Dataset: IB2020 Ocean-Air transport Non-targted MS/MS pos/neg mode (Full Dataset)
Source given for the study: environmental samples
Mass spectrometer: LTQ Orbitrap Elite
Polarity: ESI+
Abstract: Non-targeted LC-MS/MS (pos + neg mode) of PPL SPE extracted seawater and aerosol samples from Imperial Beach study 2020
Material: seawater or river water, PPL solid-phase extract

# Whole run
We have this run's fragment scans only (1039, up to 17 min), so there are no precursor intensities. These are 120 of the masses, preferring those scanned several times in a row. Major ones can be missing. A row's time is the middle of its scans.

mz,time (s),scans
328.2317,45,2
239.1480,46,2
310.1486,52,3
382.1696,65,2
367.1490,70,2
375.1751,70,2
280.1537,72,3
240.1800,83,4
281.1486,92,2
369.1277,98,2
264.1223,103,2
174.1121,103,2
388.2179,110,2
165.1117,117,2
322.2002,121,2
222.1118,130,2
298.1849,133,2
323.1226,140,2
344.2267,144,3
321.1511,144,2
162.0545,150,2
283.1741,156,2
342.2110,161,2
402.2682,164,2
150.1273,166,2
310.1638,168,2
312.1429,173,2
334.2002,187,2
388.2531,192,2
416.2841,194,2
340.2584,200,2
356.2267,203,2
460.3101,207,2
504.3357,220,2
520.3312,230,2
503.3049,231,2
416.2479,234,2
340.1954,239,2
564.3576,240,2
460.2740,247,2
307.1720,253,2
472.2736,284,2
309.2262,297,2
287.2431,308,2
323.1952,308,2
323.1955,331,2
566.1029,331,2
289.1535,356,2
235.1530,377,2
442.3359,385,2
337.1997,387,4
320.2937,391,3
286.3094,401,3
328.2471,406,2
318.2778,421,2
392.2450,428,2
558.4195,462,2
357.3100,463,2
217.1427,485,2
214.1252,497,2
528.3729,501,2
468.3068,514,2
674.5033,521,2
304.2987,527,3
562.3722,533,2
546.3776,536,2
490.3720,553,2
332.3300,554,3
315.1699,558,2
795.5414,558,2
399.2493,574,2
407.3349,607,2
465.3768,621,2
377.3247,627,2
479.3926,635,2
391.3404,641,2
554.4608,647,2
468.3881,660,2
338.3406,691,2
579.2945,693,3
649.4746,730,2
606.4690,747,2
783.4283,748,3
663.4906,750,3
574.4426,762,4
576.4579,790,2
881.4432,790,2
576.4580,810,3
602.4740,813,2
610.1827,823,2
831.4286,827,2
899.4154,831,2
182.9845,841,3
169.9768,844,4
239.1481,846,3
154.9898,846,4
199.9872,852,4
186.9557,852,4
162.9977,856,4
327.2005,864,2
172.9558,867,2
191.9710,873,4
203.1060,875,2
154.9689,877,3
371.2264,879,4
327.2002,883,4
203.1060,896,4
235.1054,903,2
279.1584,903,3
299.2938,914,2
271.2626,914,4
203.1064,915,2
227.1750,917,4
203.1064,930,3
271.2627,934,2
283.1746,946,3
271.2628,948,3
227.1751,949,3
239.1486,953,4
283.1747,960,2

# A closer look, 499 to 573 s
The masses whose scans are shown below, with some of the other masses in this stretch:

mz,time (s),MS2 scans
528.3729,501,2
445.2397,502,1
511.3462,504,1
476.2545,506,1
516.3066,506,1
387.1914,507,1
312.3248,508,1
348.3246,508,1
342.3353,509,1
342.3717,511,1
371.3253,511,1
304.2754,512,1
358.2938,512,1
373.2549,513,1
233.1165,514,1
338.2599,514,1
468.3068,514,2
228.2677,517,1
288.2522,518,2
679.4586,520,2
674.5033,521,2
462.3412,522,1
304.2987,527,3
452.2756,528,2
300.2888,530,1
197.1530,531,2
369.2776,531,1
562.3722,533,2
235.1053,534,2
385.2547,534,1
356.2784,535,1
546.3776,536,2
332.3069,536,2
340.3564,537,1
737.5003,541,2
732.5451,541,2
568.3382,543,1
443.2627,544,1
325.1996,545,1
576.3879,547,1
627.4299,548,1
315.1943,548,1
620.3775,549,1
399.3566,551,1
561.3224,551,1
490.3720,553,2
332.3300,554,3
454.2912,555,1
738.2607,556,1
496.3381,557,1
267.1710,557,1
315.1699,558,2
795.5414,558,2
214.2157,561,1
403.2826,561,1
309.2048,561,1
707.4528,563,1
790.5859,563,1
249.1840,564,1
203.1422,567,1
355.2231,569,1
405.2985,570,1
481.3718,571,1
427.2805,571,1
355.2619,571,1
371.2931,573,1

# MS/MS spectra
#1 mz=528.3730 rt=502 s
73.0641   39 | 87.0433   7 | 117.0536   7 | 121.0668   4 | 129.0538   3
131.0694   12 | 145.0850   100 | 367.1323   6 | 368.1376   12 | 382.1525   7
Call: Ion C25H54NO10+, likely [M+NH4]+ of C25H50O10; structure open.
Fragment ions: m/z 145.0850 C7H13O3+; m/z 131.0694 C6H11O3+; m/z 117.0536 C5H9O3+; m/z 87.0433 C4H7O2+; m/z 73.0641 C4H9O+

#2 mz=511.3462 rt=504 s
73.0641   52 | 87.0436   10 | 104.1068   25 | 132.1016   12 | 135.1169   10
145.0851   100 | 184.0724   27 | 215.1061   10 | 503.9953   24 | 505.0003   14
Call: Ion C25H51O10+, likely [M+H]+ of C25H50O10; structure open. This scan alone may not settle the call.
Fragment ions: m/z 215.1061 C14H15O2+; m/z 145.0851 C7H13O3+; m/z 135.1169 C10H15+; m/z 87.0436 C4H7O2+; m/z 73.0641 C4H9O+
Chance of each structure for C25H50O10 [M+H]+: CCCCCCCC(=O)OCCOCCOCCOCCOCCOCCOCCOCCOC (0.12); CCCCCCCCC(=O)OCCOCCOCCOCCOCCOCCOCCOCCO (0.06); not listed (0.82)

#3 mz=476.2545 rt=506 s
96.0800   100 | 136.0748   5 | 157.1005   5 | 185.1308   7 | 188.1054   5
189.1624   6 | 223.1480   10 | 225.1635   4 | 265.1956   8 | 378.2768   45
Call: Neutral losses: H3PO4 to 378.2768. Fragments with one fitting formula: 96.0800 C6H10N+. No formula scored well. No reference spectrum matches.

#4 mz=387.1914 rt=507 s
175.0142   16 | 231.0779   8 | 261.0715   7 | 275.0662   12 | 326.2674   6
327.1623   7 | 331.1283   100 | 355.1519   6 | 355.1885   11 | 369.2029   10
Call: Tentative composition C21H27N2O5+. This scan alone may not settle the call.

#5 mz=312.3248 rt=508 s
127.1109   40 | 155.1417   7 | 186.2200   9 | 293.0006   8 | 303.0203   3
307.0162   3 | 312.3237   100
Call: Ion formula C20H42NO+; adduct and structure open. Possibly formed in the source.
Fragment ions: m/z 312.3237 C20H42NO+ precursor; m/z 186.2200 C12H28N+; m/z 155.1417 C10H19O+; m/z 127.1109 C8H15O+

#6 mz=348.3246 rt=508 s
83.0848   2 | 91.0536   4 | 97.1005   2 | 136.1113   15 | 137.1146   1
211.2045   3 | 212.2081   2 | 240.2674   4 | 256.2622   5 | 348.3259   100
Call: Ranked ion formulas (unconfirmed): C23H42NO+ 0.84. If right, neutral C23H41NO, [M+H]+. Under C23H42NO+: peaks explained: 256.2622 C16H34NO+, 240.2674 C16H34N+, 211.2045 C14H27O+, 136.1113 C9H14N+, 97.1005 C7H13+, 91.0536 C7H7+, 83.0848 C6H11+. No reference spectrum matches.

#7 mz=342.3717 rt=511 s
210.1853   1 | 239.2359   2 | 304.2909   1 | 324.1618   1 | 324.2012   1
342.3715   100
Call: Ion formula C22H48NO+; adduct and structure open. This scan alone may not settle the call.

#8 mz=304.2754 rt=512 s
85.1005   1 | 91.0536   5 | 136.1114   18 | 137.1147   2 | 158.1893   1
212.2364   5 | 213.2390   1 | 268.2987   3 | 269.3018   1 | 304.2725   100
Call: Neutral losses: HCl to 268.2987. Fragments with one fitting formula: 136.1114 C9H14N+, 91.0536 C7H7+. Ranked ion formulas (unconfirmed): C18H39ClN+ 0.11. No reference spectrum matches.

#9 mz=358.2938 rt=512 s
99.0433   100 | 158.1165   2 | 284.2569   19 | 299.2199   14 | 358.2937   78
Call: Tentative composition C20H40NO4+.
Fragment ions: m/z 358.2937 C20H40NO4+ precursor; m/z 299.2199 C17H31O4+; m/z 284.2569 C17H34NO2+; m/z 99.0433 C5H7O2+

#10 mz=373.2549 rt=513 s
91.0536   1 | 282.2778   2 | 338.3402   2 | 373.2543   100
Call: Ion formula C18H38NaO6+; adduct and structure open. This ion alone may not settle the call.

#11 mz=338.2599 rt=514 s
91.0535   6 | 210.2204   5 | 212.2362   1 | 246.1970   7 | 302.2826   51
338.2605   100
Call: Ion formula C21H37ClN+; adduct and structure open.
Fragment ions: m/z 338.2605 C21H37ClN+ precursor; m/z 302.2826 C21H36N+; m/z 246.1970 C14H29ClN+; m/z 210.2204 C14H28N+; m/z 91.0535 C7H7+

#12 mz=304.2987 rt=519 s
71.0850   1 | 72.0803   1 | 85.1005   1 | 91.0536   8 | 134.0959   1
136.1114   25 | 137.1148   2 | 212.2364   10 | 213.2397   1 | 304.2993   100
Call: Ion formula C21H38N+; adduct and structure open. Class: Benzene and substituted derivatives.
Fragment ions: m/z 304.2993 C21H38N+ precursor; m/z 212.2364 C14H30N+; m/z 136.1114 C9H14N+; m/z 91.0536 C7H7+

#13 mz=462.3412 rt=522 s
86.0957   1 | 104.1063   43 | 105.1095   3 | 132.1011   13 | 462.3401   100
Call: Tentatively LDGCC 14:0, CCCCCCCCCCCCCC(=O)OCC(O)COC(OCC[N+](C)(C)C)C(=O)[O-] or a related isomer (C24H47NO7, [M+H]+).
Fragment ions: m/z 462.3401 C24H48NO7+ precursor; m/z 132.1011 C6H14NO2+; m/z 104.1063 C5H14NO+

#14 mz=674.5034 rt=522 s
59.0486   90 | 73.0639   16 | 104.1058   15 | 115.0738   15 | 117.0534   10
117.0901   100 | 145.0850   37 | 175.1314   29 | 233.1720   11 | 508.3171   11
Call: [M+NH4]+ of C33H68O12, probably PPG (11), CC(O)COC(C)COC(C)COC(C)COC(C)COC(C)COC(C)COC(C)COC(C)COC(C)COC(C)CO. Class: Organooxygen compounds.
Fragment ions: m/z 175.1314 C9H19O3+; m/z 145.0850 C7H13O3+; m/z 117.0901 C6H13O2+; m/z 117.0534 C5H9O3+; m/z 115.0738 C6H11O2+; m/z 73.0639 C4H9O+; m/z 59.0486 C3H7O+
Chance of each structure for C33H68O12 [M+NH4]+: PPG (11), CC(O)COC(C)COC(C)COC(C)COC(C)COC(C)COC(C)COC(C)COC(C)COC(C)COC(C)CO (0.76); not listed (0.24)

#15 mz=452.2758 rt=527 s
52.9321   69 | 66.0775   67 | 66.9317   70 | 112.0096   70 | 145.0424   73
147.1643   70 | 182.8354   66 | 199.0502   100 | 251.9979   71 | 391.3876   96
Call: Tentative composition C21H43NO7P+. This scan alone may not settle the call.

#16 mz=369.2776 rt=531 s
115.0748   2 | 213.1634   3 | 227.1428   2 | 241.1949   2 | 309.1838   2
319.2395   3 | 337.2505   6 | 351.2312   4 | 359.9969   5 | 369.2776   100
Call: Ion C25H37O2+, likely [M+H-2H2O]+ of C25H40O4; structure open.

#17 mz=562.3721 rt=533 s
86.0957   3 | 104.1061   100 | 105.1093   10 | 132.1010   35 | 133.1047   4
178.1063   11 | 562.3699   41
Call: [M+H]+ of C32H51NO7; probably LDGCC 22:6, CCC=CCC=CCC=CCC=CCC=CCC=CCCC(=O)OCC(O)COC(OCC[N+](C)(C)C)C(=O)[O-] or a near isomer.
Fragment ions: m/z 562.3699 C32H52NO7+ precursor; m/z 178.1063 C7H16NO4+; m/z 132.1010 C6H14NO2+; m/z 104.1061 C5H14NO+

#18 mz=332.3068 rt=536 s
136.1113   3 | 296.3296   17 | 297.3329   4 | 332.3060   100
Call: Ion formula C20H43ClN+; adduct and structure open. Class: Organonitrogen compounds.
Fragment ions: m/z 332.3060 C20H43ClN+ precursor; m/z 296.3296 C20H42N+

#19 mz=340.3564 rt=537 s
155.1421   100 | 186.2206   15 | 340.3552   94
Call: Ion formula C22H46NO+; adduct and structure open.
Fragment ions: m/z 340.3552 C22H46NO+ precursor; m/z 186.2206 C12H28N+; m/z 155.1421 C10H19O+

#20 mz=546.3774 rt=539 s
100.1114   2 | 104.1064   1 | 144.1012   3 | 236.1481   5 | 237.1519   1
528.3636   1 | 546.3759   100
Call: Fragments are those of a lyso-DGTS or lyso-DGTA betaine lipid. Mass fits LDGTS 22:6, C32H51NO6, as [M+H]+.
Fragment ions: m/z 546.3759 C32H52NO6+ precursor; m/z 528.3636 C32H50NO5+; m/z 236.1481 C10H22NO5+; m/z 144.1012 C7H14NO2+; m/z 100.1114 C6H14N+

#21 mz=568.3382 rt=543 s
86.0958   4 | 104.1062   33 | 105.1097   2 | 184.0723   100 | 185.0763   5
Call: [M+H]+ of LPC 22:6, C30H50NO7P (rule-based lipid annotation).
Fragment ions: m/z 184.0723 C5H15NO4P+; m/z 104.1062 C5H14NO+

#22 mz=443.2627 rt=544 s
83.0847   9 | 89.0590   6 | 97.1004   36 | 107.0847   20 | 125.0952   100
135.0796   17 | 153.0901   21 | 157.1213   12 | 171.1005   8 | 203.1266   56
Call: Ion C23H39O8+, likely [M+H]+ of C23H38O8; structure open.
Fragment ions: m/z 203.1266 C10H19O4+; m/z 171.1005 C9H15O3+; m/z 157.1213 C9H17O2+; m/z 153.0901 C9H13O2+; m/z 135.0796 C9H11O+; m/z 125.0952 C8H13O+; m/z 107.0847 C8H11+; m/z 97.1004 C7H13+; m/z 89.0590 C4H9O2+; m/z 83.0847 C6H11+

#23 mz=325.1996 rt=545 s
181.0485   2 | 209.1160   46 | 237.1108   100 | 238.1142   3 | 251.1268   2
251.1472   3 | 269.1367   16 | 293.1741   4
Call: Ion C18H29O5+, likely [M+H]+ of C18H28O5; structure open.
Fragment ions: m/z 269.1367 C14H21O5+; m/z 237.1108 C13H17O4+; m/z 209.1160 C12H17O3+

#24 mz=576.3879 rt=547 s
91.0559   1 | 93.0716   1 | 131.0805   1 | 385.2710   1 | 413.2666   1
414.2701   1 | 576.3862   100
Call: Tentative composition C33H54NO7+. This scan alone may not settle the call.

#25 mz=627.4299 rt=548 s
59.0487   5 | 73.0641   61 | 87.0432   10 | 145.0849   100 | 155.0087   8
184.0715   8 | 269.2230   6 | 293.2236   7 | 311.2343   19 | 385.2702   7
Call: Tentative composition C31H63O12+. This ion alone may not settle the call.
Fragment ions: m/z 311.2343 C22H31O+; m/z 293.2236 C22H29+; m/z 145.0849 C7H13O3+; m/z 87.0432 C4H7O2+; m/z 73.0641 C4H9O+; m/z 59.0487 C3H7O+

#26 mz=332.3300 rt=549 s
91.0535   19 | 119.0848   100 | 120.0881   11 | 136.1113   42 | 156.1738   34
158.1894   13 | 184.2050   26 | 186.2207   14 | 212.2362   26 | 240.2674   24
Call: Ion formula C23H42N+; adduct and structure open. Class: Benzene and substituted derivatives.
Fragment ions: m/z 240.2674 C16H34N+; m/z 212.2362 C14H30N+; m/z 186.2207 C12H28N+; m/z 184.2050 C12H26N+; m/z 158.1894 C10H24N+; m/z 156.1738 C10H22N+; m/z 136.1113 C9H14N+; m/z 119.0848 C9H11+; m/z 91.0535 C7H7+

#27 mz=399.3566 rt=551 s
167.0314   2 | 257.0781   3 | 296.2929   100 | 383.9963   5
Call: [M+H]+ of C23H46N2O3; probably pendecamaine, CCCCCCCCCCCCCCCC(=O)NCCC[N+](C)(C)CC(=O)[O-] or a near isomer. Class: Carboxylic acids and derivatives.
Fragment ions: m/z 296.2929 C19H38NO+

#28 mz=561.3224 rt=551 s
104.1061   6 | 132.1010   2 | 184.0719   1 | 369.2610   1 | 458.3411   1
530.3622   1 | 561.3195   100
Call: Tentative composition C26H50NaO11+. This ion alone may not settle the call.

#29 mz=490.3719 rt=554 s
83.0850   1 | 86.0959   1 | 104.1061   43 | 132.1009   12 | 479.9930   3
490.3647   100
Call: Fragments with one fitting formula: 132.1009 C6H14NO2+, 104.1061 C5H14NO+. Ranked ion formulas (unconfirmed): C26H52NO7+ 0.71. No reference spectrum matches.

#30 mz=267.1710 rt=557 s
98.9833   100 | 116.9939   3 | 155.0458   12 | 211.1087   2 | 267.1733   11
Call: Best structure, with high confidence: Tributyl phosphate, CCCCOP(=O)(OCCCC)OCCCC (C12H27O4P, [M+H]+). Class: Organic phosphoric acids and derivatives.
Fragment ions: m/z 267.1733 C12H28O4P+ precursor; m/z 155.0458 C4H12O4P+; m/z 98.9833 H4O4P+
Chance of each structure for C12H27O4P [M+H]+: Tributyl phosphate, CCCCOP(=O)(OCCCC)OCCCC (0.90); not listed (0.10)

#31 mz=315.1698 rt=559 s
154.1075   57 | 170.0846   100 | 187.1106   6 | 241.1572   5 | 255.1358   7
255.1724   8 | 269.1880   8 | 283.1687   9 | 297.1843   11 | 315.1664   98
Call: Reads as calcium adduct ion (CaC14H29NO4+).

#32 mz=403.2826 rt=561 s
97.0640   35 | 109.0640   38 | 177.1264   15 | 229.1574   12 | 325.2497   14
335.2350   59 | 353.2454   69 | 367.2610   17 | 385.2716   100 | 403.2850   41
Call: Ion formula C25H39O4+; adduct and structure open. Class: Steroids and steroid derivatives.
Fragment ions: m/z 403.2850 C25H39O4+ precursor; m/z 385.2716 C25H37O3+; m/z 367.2610 C25H35O2+; m/z 353.2454 C24H33O2+; m/z 335.2350 C24H31O+; m/z 325.2497 C23H33O+; m/z 229.1574 C16H21O+; m/z 177.1264 C12H17O+; m/z 109.0640 C7H9O+; m/z 97.0640 C6H9O+

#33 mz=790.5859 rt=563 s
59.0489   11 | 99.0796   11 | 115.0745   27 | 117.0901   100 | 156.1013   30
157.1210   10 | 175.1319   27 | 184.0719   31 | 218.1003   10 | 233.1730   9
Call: Fragments with one fitting formula: 157.1210 C9H17O2+, 156.1013 C8H14NO2+, 117.0901 C6H13O2+, 115.0745 C6H11O2+, 99.0796 C6H11O+, 59.0489 C3H7O+. No formula scored well. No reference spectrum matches.

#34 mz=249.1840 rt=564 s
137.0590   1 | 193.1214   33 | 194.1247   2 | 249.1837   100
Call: [M+H]+ of C16H24O2, probably 3',5'-Bis(tert-butyl)-4'-hydroxyacetophenone, CC(=O)c1cc(C(C)(C)C)c(O)c(C(C)(C)C)c1.
Fragment ions: m/z 249.1837 C16H25O2+ precursor; m/z 193.1214 C12H17O2+
Chance of each structure for C16H24O2 [M+H]+: 3',5'-Bis(tert-butyl)-4'-hydroxyacetophenone, CC(=O)c1cc(C(C)(C)C)c(O)c(C(C)(C)C)c1 (0.86); 1-(3,5-dibutyl-4-hydroxyphenyl)ethanone, CCCCc1cc(C(C)=O)cc(CCCC)c1O (0.04); not listed (0.10)

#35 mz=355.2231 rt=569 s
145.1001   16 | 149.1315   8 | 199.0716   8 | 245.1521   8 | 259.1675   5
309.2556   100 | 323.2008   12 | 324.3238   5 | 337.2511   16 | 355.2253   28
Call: Tentative composition C23H31O3+.

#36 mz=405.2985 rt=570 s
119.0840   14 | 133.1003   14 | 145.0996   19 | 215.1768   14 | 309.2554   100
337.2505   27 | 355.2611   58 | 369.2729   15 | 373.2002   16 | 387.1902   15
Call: [M+H]+ of C25H40O4; probably methyl (3alpha)-3-hydroxy-12-oxocholan-24-oate, COC(=O)CCC(C)C1CCC2C3CCC4CC(O)CCC4(C)C3CC(=O)C12C or a near isomer. Class: Steroids and steroid derivatives.
Fragment ions: m/z 355.2611 C24H35O2+; m/z 337.2505 C24H33O+; m/z 309.2554 C23H33+; m/z 145.0996 C11H13+; m/z 133.1003 C10H13+; m/z 119.0840 C9H11+
Chance of each structure for C25H40O4 [M+H]+: methyl (3alpha)-3-hydroxy-12-oxocholan-24-oate, COC(=O)CCC(C)C1CCC2C3CCC4CC(O)CCC4(C)C3CC(=O)C12C (0.21); COC(=O)CCC(C)C1CCC2C3CCC4CCCCC4(C)C3C(O)C(=O)C12C (0.10); COC1CCC2(C)C(CCC3C2CC(=O)C2(C)C(C(C)CCC(=O)O)CCC32)C1 (0.08); not listed (0.61)

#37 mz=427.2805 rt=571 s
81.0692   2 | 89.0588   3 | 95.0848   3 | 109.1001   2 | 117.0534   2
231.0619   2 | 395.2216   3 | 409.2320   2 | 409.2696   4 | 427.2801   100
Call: Elutes with scan 36, and together they fit one molecule, C25H40O4, as [M+H]+ there and [M+Na]+ here. The ion is then C25H40NaO4+.
Fragment ions: m/z 427.2801 C25H40NaO4+ precursor; m/z 409.2696 C25H38NaO3+; m/z 231.0619 C11H12NaO4+; m/z 117.0534 C5H9O3+; m/z 109.1001 C8H13+; m/z 95.0848 C7H11+; m/z 81.0692 C6H9+

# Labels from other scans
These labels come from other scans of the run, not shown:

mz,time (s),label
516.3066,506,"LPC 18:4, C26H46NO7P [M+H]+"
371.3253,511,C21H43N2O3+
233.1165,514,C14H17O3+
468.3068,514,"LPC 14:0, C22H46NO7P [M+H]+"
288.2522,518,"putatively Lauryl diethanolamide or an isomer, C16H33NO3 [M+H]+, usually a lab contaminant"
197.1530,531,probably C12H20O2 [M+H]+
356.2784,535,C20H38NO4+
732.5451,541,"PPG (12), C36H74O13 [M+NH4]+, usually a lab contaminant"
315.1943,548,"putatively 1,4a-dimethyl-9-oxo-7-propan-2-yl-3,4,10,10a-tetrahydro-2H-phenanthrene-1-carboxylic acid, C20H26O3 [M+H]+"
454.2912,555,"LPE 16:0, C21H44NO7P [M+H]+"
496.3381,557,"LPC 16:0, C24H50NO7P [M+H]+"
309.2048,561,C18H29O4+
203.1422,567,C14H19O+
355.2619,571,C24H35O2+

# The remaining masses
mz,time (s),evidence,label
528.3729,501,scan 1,probably C25H50O10 [M+NH4]+
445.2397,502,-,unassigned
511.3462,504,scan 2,probably C25H50O10 [M+H]+
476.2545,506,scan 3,unassigned
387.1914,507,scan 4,tentatively C21H27N2O5+
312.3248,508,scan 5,C20H42NO+
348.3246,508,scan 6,unassigned
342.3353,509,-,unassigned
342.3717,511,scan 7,probably C22H48NO+
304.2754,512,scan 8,unassigned
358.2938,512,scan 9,tentatively C20H40NO4+
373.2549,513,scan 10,probably C18H38NaO6+
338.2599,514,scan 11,C21H37ClN+
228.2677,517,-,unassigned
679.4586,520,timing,"probably [M+Na]+ of the molecule that gives 674.5033 (likely PPG (11)), usually a lab contaminant"
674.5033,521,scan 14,"likely PPG (11), C33H68O12 [M+NH4]+, usually a lab contaminant"
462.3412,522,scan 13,"tentatively LDGCC 14:0 or an isomer, C24H47NO7 [M+H]+"
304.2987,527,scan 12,C21H38N+
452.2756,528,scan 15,tentatively C21H43NO7P+
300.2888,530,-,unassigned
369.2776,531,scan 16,probably C25H40O4 [M+H-2H2O]+
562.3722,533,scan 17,"likely LDGCC 22:6 or an isomer, C32H51NO7 [M+H]+"
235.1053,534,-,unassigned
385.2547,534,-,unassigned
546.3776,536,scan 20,"LDGTS 22:6, C32H51NO6 [M+H]+"
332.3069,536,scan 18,C20H43ClN+
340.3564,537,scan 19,C22H46NO+
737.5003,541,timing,"probably [M+Na]+ of the molecule that gives 732.5451 (PPG (12)), usually a lab contaminant"
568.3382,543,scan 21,"LPC 22:6, C30H50NO7P [M+H]+"
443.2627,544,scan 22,probably C23H38O8 [M+H]+
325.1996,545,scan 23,probably C18H28O5 [M+H]+
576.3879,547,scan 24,tentatively C33H54NO7+
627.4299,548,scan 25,tentatively C31H63O12+
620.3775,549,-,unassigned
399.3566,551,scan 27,"likely pendecamaine or an isomer, C23H46N2O3 [M+H]+, usually a lab contaminant"
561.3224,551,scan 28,tentatively C26H50NaO11+
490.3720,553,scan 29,unassigned
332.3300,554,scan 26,C23H42N+
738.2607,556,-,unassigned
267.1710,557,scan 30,"Tributyl phosphate, C12H27O4P [M+H]+, usually a lab contaminant"
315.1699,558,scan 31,probably a calcium adduct ion
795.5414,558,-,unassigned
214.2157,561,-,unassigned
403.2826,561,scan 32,C25H39O4+
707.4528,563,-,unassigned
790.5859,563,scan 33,unassigned
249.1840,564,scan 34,"likely 3',5'-Bis(tert-butyl)-4'-hydroxyacetophenone, C16H24O2 [M+H]+, usually a lab contaminant"
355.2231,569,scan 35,tentatively C23H31O3+
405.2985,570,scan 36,"likely methyl (3alpha)-3-hydroxy-12-oxocholan-24-oate or an isomer, C25H40O4 [M+H]+"
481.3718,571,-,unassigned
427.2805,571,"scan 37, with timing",probably [M+Na]+ of the molecule that gives 405.2985 (C25H40O4)
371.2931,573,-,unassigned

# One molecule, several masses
- At 521 s, 2 masses probably come from one molecule, likely PPG (11) (C33H68O12), usually a lab contaminant: 674.5033 [M+NH4]+ and 679.4586 [M+Na]+.
- At 541 s, 2 masses probably come from one molecule, PPG (12) (C36H74O13), usually a lab contaminant: 732.5451 [M+NH4]+ and 737.5003 [M+Na]+.
- At 570 s, 2 masses probably come from one molecule, likely methyl (3alpha)-3-hydroxy-12-oxocholan-24-oate or an isomer (C25H40O4): 405.2985 [M+H]+ and 427.2805 [M+Na]+.